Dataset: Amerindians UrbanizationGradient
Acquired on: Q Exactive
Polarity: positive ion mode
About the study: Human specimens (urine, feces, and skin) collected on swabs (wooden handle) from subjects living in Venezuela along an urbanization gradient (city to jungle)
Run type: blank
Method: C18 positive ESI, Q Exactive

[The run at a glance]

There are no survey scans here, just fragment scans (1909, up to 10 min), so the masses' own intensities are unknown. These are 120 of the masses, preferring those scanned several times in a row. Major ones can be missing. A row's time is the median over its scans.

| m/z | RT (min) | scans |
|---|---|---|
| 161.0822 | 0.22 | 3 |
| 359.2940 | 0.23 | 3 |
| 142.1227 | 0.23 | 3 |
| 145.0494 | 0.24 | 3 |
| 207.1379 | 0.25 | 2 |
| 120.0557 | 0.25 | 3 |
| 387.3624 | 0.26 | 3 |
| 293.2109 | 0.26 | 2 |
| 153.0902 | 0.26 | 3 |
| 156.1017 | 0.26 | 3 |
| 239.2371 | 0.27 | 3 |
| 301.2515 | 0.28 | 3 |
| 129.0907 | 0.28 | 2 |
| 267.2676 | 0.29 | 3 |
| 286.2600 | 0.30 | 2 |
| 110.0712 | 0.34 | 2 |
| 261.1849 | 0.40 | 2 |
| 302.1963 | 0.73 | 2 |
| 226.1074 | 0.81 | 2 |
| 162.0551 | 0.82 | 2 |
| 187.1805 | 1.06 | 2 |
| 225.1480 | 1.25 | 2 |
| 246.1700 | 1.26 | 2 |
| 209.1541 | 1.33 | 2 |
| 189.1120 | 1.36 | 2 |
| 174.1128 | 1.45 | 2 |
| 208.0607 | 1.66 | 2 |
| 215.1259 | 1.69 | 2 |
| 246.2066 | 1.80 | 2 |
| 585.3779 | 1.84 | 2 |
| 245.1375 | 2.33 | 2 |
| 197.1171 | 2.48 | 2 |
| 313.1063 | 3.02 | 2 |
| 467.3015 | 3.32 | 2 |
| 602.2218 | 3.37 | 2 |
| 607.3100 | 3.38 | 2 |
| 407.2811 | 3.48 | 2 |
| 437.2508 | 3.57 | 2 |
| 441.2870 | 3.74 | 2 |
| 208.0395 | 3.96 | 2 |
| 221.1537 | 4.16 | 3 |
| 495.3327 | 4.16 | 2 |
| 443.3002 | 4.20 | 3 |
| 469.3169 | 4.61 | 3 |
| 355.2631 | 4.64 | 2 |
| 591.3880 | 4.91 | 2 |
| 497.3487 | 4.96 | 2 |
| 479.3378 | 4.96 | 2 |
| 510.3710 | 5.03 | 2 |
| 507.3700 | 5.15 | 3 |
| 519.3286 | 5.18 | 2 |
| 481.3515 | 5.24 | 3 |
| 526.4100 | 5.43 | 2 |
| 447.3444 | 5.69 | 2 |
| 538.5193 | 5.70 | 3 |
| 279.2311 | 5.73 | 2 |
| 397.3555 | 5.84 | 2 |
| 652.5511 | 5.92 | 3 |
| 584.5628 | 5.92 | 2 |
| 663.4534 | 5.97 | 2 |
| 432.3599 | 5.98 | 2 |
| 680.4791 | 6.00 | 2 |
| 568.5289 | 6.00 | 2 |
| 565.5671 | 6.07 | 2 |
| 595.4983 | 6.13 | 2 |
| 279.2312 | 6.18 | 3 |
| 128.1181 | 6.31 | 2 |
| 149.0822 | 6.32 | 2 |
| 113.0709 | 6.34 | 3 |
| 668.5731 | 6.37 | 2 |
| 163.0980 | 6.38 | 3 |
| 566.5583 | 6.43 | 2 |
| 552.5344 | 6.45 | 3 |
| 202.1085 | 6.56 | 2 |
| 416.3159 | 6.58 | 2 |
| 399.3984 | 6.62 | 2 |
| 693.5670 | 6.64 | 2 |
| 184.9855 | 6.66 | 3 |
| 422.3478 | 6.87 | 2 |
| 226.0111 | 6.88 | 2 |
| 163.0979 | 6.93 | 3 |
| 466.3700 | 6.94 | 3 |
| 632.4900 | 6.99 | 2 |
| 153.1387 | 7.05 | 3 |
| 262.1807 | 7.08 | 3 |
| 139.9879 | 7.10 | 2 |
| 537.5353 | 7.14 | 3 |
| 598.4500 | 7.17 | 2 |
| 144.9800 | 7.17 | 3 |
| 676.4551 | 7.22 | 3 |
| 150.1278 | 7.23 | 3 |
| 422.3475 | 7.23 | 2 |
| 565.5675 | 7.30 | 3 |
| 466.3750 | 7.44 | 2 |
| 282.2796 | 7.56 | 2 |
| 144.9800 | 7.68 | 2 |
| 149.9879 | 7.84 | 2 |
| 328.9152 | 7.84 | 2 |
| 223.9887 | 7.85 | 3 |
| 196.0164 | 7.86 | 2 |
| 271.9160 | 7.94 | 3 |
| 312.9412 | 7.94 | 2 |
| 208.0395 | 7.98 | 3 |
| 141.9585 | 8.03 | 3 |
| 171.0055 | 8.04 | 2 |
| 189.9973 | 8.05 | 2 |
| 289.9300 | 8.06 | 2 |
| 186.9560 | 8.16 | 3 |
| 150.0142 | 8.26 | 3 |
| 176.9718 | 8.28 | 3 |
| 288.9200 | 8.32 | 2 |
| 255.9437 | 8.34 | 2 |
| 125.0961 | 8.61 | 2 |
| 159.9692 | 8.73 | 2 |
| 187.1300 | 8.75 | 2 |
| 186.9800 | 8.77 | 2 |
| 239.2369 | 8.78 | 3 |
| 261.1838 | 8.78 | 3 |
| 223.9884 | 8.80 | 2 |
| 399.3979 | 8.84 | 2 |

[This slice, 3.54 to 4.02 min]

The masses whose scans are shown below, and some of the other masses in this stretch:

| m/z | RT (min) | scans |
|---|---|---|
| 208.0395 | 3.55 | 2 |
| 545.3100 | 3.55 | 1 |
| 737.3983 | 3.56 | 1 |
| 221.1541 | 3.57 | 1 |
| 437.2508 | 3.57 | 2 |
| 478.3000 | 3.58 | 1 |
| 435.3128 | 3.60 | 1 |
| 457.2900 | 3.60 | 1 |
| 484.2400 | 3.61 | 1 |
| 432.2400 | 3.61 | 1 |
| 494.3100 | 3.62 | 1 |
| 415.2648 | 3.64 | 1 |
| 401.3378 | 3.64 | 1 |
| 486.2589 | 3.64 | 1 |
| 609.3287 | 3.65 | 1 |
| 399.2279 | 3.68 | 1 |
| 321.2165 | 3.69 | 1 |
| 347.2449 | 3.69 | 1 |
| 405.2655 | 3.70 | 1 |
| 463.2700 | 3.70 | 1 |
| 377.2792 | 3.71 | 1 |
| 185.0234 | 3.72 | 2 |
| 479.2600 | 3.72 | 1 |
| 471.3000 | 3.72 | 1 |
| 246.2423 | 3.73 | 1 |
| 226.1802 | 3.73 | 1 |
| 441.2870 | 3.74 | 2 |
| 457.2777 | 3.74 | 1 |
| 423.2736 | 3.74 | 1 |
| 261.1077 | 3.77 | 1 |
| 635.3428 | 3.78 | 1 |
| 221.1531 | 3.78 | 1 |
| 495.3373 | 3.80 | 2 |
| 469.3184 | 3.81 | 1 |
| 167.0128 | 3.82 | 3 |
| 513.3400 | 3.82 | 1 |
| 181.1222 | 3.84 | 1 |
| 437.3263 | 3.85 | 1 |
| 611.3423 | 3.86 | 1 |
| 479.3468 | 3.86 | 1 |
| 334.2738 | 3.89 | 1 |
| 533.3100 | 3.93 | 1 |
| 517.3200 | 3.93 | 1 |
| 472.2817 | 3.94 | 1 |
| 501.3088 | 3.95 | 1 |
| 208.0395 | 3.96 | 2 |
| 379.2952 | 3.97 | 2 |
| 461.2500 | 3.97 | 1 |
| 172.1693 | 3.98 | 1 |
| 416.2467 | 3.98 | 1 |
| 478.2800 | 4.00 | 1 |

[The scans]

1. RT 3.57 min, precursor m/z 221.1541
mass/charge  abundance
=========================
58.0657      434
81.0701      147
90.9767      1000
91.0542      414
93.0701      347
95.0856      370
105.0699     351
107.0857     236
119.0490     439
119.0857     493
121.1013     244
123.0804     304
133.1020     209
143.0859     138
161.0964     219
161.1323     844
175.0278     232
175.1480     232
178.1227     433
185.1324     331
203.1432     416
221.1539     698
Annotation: Composition C14H21O2+; not identified further.
Peak assignments:
  81.0701: C6H9+
  91.0542: C7H7+
  93.0701: C7H9+
  95.0856: C7H11+
  105.0699: C8H9+
  107.0857: C8H11+
  119.0490: C8H7O+
  119.0857: C9H11+
  123.0804: C8H11O+ (loss of C6H10O)
  133.1020: C10H13+ (loss of C4H8O2)
  143.0859: C11H11+
  161.0964: C11H13O+ (loss of C3H8O)
  161.1323: C12H17+ (loss of C2H4O2)
  175.1480: C13H19+ (loss of CH2O2)
  185.1324: C14H17+ (loss of 2 H2O)
  203.1432: C14H19O+ (loss of H2O)
  221.1539: C14H21O2+ precursor

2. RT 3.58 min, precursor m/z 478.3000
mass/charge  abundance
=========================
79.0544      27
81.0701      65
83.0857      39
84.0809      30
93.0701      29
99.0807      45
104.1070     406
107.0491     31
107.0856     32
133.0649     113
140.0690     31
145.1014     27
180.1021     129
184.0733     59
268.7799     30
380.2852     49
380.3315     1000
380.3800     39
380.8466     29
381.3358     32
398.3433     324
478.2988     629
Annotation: Ion formula probably C27H44NO4S+.
Peak assignments:
  81.0701: C6H9+
  99.0807: C6H11O+
  104.1070: C5H14NO+
  133.0649: C9H9O+
  180.1021: C10H14NO2+
  380.3315: C27H42N+ (loss of H2O4S)
  398.3433: C27H44NO+ (loss of SO3)
  478.2988: C27H44NO4S+ precursor

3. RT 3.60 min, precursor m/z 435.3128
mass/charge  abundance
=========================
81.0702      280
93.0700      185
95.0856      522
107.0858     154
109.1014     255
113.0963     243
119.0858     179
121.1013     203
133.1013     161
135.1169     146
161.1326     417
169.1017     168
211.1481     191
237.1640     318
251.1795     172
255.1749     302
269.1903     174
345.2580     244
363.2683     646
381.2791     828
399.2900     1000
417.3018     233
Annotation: Composition C26H43O5+; not identified further. Likely class: Steroids and steroid derivatives.
Peak assignments:
  81.0702: C6H9+
  93.0700: C7H9+
  95.0856: C7H11+
  107.0858: C8H11+
  109.1014: C8H13+
  113.0963: C7H13O+
  119.0858: C9H11+
  133.1013: C10H13+
  135.1169: C10H15+
  161.1326: C12H17+
  169.1017: C13H13+
  211.1481: C16H19+
  237.1640: C18H21+
  345.2580: C26H33+
  363.2683: C26H35O+
  381.2791: C26H37O2+ (loss of 3 H2O)
  399.2900: C26H39O3+ (loss of 2 H2O)
  417.3018: C26H41O4+ (loss of H2O)

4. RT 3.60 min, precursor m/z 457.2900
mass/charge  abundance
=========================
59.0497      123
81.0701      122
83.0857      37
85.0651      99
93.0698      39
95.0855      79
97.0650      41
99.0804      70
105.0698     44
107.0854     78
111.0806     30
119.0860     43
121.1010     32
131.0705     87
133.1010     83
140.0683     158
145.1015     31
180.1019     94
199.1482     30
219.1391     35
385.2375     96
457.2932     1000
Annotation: Fragments with one fitting formula: 145.1015 C11H13+, 133.1010 C10H13+, 119.0860 C9H11+, 107.0854 C8H11+, 105.0698 C8H9+, 95.0855 C7H11+, 93.0698 C7H9+, 85.0651 C5H9O+, 83.0857 C6H11+, 81.0701 C6H9+, 59.0497 C3H7O+. No formula scored well. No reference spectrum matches.

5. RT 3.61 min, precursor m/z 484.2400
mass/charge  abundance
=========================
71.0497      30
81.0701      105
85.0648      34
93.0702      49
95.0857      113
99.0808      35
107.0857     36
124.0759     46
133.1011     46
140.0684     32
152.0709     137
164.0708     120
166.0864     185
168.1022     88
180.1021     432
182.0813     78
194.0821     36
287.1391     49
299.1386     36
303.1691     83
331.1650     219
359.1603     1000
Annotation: C26H34N3O6+; most likely C26H33N3O6 as [M+H]+. No structure assigned. Likely class: Tetrapyrroles and derivatives.
Peak assignments:
  81.0701: C6H9+
  93.0702: C7H9+
  95.0857: C7H11+
  124.0759: C7H10NO+
  133.1011: C10H13+
  152.0709: C8H10NO2+
  164.0708: C9H10NO2+
  166.0864: C9H12NO2+
  168.1022: C9H14NO2+
  180.1021: C10H14NO2+
  182.0813: C9H12NO3+
  287.1391: C16H19N2O3+
  303.1691: C17H23N2O3+
  331.1650: C18H23N2O4+
  359.1603: C19H23N2O5+

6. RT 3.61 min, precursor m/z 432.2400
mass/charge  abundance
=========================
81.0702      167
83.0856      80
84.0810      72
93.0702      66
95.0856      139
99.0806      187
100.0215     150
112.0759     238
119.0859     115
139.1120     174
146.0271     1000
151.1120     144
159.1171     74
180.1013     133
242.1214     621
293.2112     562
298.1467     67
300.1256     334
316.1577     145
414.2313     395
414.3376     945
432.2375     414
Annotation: Ion formula probably C21H38NO6S+. A better scan would help confirm this.
Peak assignments:
  81.0702: C6H9+
  83.0856: C6H11+
  84.0810: C5H10N+
  93.0702: C7H9+
  95.0856: C7H11+
  99.0806: C6H11O+
  100.0215: C4H6NS+
  112.0759: C6H10NO+
  119.0859: C9H11+
  139.1120: C9H15O+
  146.0271: C5H8NO2S+
  151.1120: C10H15O+
  159.1171: C12H15+
  180.1013: C10H14NO2+
  242.1214: C12H20NO2S+
  293.2112: C18H29O3+
  298.1467: C15H24NO3S+
  300.1256: C14H22NO4S+
  316.1577: C15H26NO4S+
  414.2313: C21H36NO5S+ (loss of H2O)
  432.2375: C21H38NO6S+ precursor

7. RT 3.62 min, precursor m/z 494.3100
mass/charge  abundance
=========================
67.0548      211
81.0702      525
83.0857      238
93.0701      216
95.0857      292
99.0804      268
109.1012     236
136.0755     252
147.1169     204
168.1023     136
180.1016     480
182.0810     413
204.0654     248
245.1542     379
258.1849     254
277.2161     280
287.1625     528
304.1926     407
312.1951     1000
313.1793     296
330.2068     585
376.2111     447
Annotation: C27H44NO7+; most likely C27H43NO7 as [M+H]+. No structure assigned. A better scan would help confirm this.
Peak assignments:
  67.0548: C5H7+
  81.0702: C6H9+
  83.0857: C6H11+
  93.0701: C7H9+
  95.0857: C7H11+
  99.0804: C6H11O+
  109.1012: C8H13+
  136.0755: C8H10NO+
  147.1169: C11H15+
  168.1023: C9H14NO2+
  180.1016: C10H14NO2+
  182.0810: C9H12NO3+
  204.0654: C11H10NO3+
  245.1542: C16H21O2+
  258.1849: C17H24NO+
  277.2161: C18H29O2+
  304.1926: C18H26NO3+
  312.1951: C17H28O5+•
  330.2068: C20H28NO3+
  376.2111: C21H30NO5+

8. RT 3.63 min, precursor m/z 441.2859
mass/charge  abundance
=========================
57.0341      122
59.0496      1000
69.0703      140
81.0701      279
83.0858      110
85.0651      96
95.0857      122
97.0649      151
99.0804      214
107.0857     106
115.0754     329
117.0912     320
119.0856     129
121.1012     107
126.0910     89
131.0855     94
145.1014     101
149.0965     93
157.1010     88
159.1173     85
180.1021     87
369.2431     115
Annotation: Fragments with one fitting formula: 159.1173 C12H15+, 157.1010 C12H13+, 149.0965 C10H13O+, 145.1014 C11H13+, 131.0855 C10H11+, 119.0856 C9H11+, 107.0857 C8H11+, 95.0857 C7H11+, 85.0651 C5H9O+, 83.0858 C6H11+, 81.0701 C6H9+, 69.0703 C5H9+, 59.0496 C3H7O+, 57.0341 C3H5O+. Tentative formulas, best first: C24H41O7+ 0.37; C25H37N4O3+ 0.10. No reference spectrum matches.

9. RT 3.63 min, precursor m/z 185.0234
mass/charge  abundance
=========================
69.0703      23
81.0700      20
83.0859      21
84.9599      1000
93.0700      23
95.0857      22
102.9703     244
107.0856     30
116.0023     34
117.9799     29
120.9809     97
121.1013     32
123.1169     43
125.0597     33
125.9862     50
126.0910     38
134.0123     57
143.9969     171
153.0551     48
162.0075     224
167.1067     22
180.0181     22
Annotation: Likely calcium adduct ion: CaC5H9N2O3+.

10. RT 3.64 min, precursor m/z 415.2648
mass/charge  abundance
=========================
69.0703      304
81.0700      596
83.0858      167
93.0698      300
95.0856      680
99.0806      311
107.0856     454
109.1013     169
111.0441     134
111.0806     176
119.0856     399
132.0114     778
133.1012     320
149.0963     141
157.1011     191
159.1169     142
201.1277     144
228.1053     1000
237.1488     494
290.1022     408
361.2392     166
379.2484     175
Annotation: Fragments with one fitting formula: 159.1169 C12H15+, 157.1011 C12H13+, 133.1012 C10H13+, 119.0856 C9H11+, 109.1013 C8H13+, 107.0856 C8H11+, 95.0856 C7H11+, 93.0698 C7H9+, 83.0858 C6H11+, 81.0700 C6H9+, 69.0703 C5H9+. No formula scored well. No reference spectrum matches.

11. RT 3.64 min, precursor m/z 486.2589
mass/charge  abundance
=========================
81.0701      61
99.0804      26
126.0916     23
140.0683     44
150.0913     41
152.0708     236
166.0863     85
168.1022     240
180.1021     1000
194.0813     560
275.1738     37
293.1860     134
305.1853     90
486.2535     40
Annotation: C26H36N3O6+; most likely C26H35N3O6 as [M+H]+. No structure assigned.
Structure candidates for C26H35N3O6 [M+H]+, most likely first:
  CCC1C(=O)NC(Cc2[nH]c(Cc3[nH]c(C=O)c(C)c3CCC(=O)O)c(CCC(=O)O)c2C)C1C (in silico): 0.12
  other: 0.88
Peak assignments:
  81.0701: C6H9+
  150.0913: C9H12NO+
  152.0708: C8H10NO2+
  166.0863: C9H12NO2+
  168.1022: C9H14NO2+
  180.1021: C10H14NO2+
  194.0813: C10H12NO3+
  293.1860: C16H25N2O3+
  305.1853: C17H25N2O3+

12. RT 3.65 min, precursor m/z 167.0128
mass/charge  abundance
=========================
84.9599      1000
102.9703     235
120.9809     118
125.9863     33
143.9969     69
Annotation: Likely calcium adduct ion: CaC5H7N2O2+.

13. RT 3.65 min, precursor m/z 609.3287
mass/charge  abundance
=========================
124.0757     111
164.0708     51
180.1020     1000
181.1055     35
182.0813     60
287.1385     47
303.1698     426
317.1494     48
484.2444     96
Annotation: C33H45N4O7+; most likely C33H44N4O7 as [M+H]+. No structure assigned. Likely class: Tetrapyrroles and derivatives.
Peak assignments:
  124.0757: C7H10NO+
  164.0708: C9H10NO2+
  180.1020: C10H14NO2+
  182.0813: C9H12NO3+
  287.1385: C16H19N2O3+
  303.1698: C17H23N2O3+
  317.1494: C17H21N2O4+
  484.2444: C26H34N3O6+

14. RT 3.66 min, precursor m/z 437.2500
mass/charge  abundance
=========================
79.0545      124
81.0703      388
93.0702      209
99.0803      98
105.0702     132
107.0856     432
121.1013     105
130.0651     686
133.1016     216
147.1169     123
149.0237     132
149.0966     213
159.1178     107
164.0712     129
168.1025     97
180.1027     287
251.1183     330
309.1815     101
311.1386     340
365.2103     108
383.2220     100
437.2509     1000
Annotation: Fragments with one fitting formula: 159.1178 C12H15+, 149.0966 C10H13O+, 147.1169 C11H15+, 133.1016 C10H13+, 130.0651 C9H8N+, 107.0856 C8H11+, 105.0702 C8H9+, 93.0702 C7H9+, 81.0703 C6H9+, 79.0545 C6H7+. Commonly read as 130.0651 (indole methylene), though other structures fit. No formula scored well. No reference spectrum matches.

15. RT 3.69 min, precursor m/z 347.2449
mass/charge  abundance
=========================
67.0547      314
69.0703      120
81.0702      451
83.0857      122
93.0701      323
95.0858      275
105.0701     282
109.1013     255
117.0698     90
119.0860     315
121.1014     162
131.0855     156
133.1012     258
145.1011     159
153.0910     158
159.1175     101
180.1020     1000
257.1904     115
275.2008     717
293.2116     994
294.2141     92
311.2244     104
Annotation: Composition C18H35O6+; not identified further. Likely class: Fatty Acyls.
Peak assignments:
  67.0547: C5H7+
  69.0703: C5H9+
  81.0702: C6H9+
  83.0857: C6H11+
  93.0701: C7H9+
  95.0858: C7H11+
  105.0701: C8H9+
  109.1013: C8H13+
  117.0698: C9H9+
  119.0860: C9H11+
  131.0855: C10H11+
  133.1012: C10H13+
  145.1011: C11H13+
  153.0910: C9H13O2+
  159.1175: C12H15+
  257.1904: C18H25O+
  275.2008: C18H27O2+
  293.2116: C18H29O3+ (loss of 3 H2O)

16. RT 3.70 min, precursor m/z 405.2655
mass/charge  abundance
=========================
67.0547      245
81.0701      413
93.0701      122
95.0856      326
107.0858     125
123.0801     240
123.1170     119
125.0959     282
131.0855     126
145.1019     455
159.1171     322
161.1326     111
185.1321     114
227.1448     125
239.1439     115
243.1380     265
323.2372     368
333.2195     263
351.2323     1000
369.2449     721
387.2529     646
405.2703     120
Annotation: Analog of 12-Ketolithocholic acid (CC(CCC(=O)O)C1CCC2C3CCC4CC(O)CCC4(C)C3CC(=O)C12C); mass difference +13.9793, +O -H2. Likely C24H36O5, observed as [M+H]+. The formula is firmer than the structure.
Peak assignments:
  81.0701: C6H9+
  93.0701: C7H9+
  95.0856: C7H11+
  107.0858: C8H11+
  123.0801: C8H11O+
  131.0855: C10H11+
  145.1019: C11H13+
  159.1171: C12H15+
  161.1326: C12H17+
  185.1321: C14H17+
  243.1380: C16H19O2+
  323.2372: C23H31O+
  351.2323: C24H31O2+ (loss of 3 H2O)
  369.2449: C24H33O3+ (loss of 2 H2O)

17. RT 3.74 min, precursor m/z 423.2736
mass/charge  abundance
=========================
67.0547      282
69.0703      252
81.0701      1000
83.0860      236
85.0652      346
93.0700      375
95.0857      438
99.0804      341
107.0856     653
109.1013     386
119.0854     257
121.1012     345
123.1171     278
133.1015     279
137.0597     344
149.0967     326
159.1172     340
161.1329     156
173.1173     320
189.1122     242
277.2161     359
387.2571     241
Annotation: Composition C24H39O6+; not identified further.
Peak assignments:
  67.0547: C5H7+
  69.0703: C5H9+
  81.0701: C6H9+
  83.0860: C6H11+
  85.0652: C5H9O+
  93.0700: C7H9+
  95.0857: C7H11+
  99.0804: C6H11O+
  107.0856: C8H11+
  109.1013: C8H13+
  119.0854: C9H11+
  123.1171: C9H15+
  133.1015: C10H13+
  137.0597: C8H9O2+
  149.0967: C10H13O+
  159.1172: C12H15+
  161.1329: C12H17+
  173.1173: C9H17O3+
  189.1122: C9H17O4+
  277.2161: C18H29O2+

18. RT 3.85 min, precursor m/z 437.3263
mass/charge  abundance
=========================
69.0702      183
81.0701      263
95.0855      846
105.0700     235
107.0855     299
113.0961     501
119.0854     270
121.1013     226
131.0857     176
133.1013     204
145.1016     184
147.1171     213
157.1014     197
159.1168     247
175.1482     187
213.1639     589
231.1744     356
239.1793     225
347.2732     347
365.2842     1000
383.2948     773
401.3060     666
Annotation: C26H45O5+; most likely C26H44O5 as [M+H]+. No structure assigned. Likely class: Steroids and steroid derivatives.
Peak assignments:
  69.0702: C5H9+
  81.0701: C6H9+
  95.0855: C7H11+
  105.0700: C8H9+
  107.0855: C8H11+
  113.0961: C7H13O+
  119.0854: C9H11+
  131.0857: C10H11+
  133.1013: C10H13+
  145.1016: C11H13+
  147.1171: C11H15+
  157.1014: C12H13+
  159.1168: C12H15+
  175.1482: C13H19+
  213.1639: C16H21+
  231.1744: C16H23O+
  239.1793: C18H23+
  347.2732: C26H35+
  365.2842: C26H37O+
  383.2948: C26H39O2+ (loss of 3 H2O)
  401.3060: C26H41O3+ (loss of 2 H2O)

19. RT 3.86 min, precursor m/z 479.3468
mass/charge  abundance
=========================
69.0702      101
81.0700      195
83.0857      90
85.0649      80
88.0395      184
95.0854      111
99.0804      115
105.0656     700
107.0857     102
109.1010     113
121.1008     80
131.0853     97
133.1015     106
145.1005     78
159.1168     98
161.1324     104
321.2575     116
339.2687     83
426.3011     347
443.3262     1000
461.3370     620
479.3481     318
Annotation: C27H47N2O5+; most likely C27H46N2O5 as [M+H]+. No structure assigned. Likely class: Steroids and steroid derivatives.
Peak assignments:
  69.0702: C5H9+
  81.0700: C6H9+
  83.0857: C6H11+
  85.0649: C5H9O+
  88.0395: C3H6NO2+
  95.0854: C7H11+
  99.0804: C6H11O+
  105.0656: C3H9N2O2+
  107.0857: C8H11+
  109.1010: C8H13+
  131.0853: C10H11+
  133.1015: C10H13+
  145.1005: C11H13+
  159.1168: C12H15+
  161.1324: C12H17+
  321.2575: C24H33+
  339.2687: C24H35O+
  426.3011: C27H40NO3+ (loss of 2 H2O + NH3)
  443.3262: C27H43N2O3+ (loss of 2 H2O)
  461.3370: C27H45N2O4+ (loss of H2O)
  479.3481: C27H47N2O5+ precursor

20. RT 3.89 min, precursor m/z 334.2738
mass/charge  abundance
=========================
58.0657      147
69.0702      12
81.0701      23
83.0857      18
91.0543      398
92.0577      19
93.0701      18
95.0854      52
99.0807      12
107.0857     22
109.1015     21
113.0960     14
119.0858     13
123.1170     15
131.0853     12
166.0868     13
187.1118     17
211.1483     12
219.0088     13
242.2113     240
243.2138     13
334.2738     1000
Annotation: C21H36NO2+; most likely C21H36NO2 as [M]+. No structure assigned. Likely class: Benzene and substituted derivatives.
Structure candidates for C21H36NO2 [M]+, most likely first:
  C[N+](C)(CCCCCCCCCCCC(=O)O)Cc1ccccc1 (in silico): 0.22
  other: 0.78
Peak assignments:
  58.0657: C3H8N+
  81.0701: C6H9+
  83.0857: C6H11+
  91.0543: C7H7+
  93.0701: C7H9+
  95.0854: C7H11+
  107.0857: C8H11+
  109.1015: C8H13+
  242.2113: C14H28NO2+ (loss of C7H8)
  334.2738: C21H36NO2+ precursor

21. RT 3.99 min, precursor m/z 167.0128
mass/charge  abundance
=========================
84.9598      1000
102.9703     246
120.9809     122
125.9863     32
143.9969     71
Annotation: Likely calcium adduct ion: CaC5H7N2O2+.

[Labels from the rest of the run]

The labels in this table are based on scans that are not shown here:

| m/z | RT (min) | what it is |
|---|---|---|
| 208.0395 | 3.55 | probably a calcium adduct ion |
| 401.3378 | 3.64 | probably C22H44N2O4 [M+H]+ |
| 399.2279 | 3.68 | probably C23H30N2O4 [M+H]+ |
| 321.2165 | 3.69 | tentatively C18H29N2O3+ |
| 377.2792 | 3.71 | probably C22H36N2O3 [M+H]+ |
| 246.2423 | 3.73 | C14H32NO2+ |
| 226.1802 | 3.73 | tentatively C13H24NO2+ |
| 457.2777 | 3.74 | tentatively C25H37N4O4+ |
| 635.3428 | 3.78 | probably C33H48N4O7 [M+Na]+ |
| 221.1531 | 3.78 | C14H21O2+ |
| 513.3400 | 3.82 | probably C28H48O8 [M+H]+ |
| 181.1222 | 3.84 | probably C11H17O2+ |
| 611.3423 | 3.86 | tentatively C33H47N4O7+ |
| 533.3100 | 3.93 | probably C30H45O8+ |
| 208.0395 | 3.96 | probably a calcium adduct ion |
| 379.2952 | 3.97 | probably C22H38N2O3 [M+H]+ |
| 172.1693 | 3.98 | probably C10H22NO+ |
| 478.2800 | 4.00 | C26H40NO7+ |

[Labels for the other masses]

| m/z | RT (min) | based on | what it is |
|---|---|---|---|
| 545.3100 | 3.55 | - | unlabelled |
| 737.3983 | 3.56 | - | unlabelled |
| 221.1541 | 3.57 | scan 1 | C14H21O2+ |
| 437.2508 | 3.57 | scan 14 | unlabelled |
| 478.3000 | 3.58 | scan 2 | tentatively C27H44NO4S+ |
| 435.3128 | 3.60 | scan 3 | C26H43O5+ |
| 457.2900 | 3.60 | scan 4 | unlabelled |
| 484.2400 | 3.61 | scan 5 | probably C26H33N3O6 [M+H]+ |
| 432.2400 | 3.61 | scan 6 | tentatively C21H38NO6S+ |
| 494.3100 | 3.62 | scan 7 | probably C27H43NO7 [M+H]+ |
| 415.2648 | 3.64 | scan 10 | unlabelled |
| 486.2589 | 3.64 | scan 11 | probably C26H35N3O6 [M+H]+ |
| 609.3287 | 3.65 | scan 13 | probably C33H44N4O7 [M+H]+ |
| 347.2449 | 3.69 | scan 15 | C18H35O6+ |
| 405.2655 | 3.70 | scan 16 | probably C24H36O5 [M+H]+ |
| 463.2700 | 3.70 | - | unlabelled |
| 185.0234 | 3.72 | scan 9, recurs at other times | probably a calcium adduct ion (perhaps background, or a peak's tail) |
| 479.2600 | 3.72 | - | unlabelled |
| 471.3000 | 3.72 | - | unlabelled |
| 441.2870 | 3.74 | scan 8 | unlabelled |
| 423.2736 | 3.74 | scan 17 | C24H39O6+ |
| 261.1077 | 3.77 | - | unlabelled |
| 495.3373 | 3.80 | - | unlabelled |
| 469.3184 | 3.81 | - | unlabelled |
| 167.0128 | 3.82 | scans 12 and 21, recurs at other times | probably a calcium adduct ion (perhaps background, or a peak's tail) |
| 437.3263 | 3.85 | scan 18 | probably C26H44O5 [M+H]+ |
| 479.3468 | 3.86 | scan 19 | probably C27H46N2O5 [M+H]+ |
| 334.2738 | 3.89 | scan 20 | probably C21H36NO2 [M]+ |
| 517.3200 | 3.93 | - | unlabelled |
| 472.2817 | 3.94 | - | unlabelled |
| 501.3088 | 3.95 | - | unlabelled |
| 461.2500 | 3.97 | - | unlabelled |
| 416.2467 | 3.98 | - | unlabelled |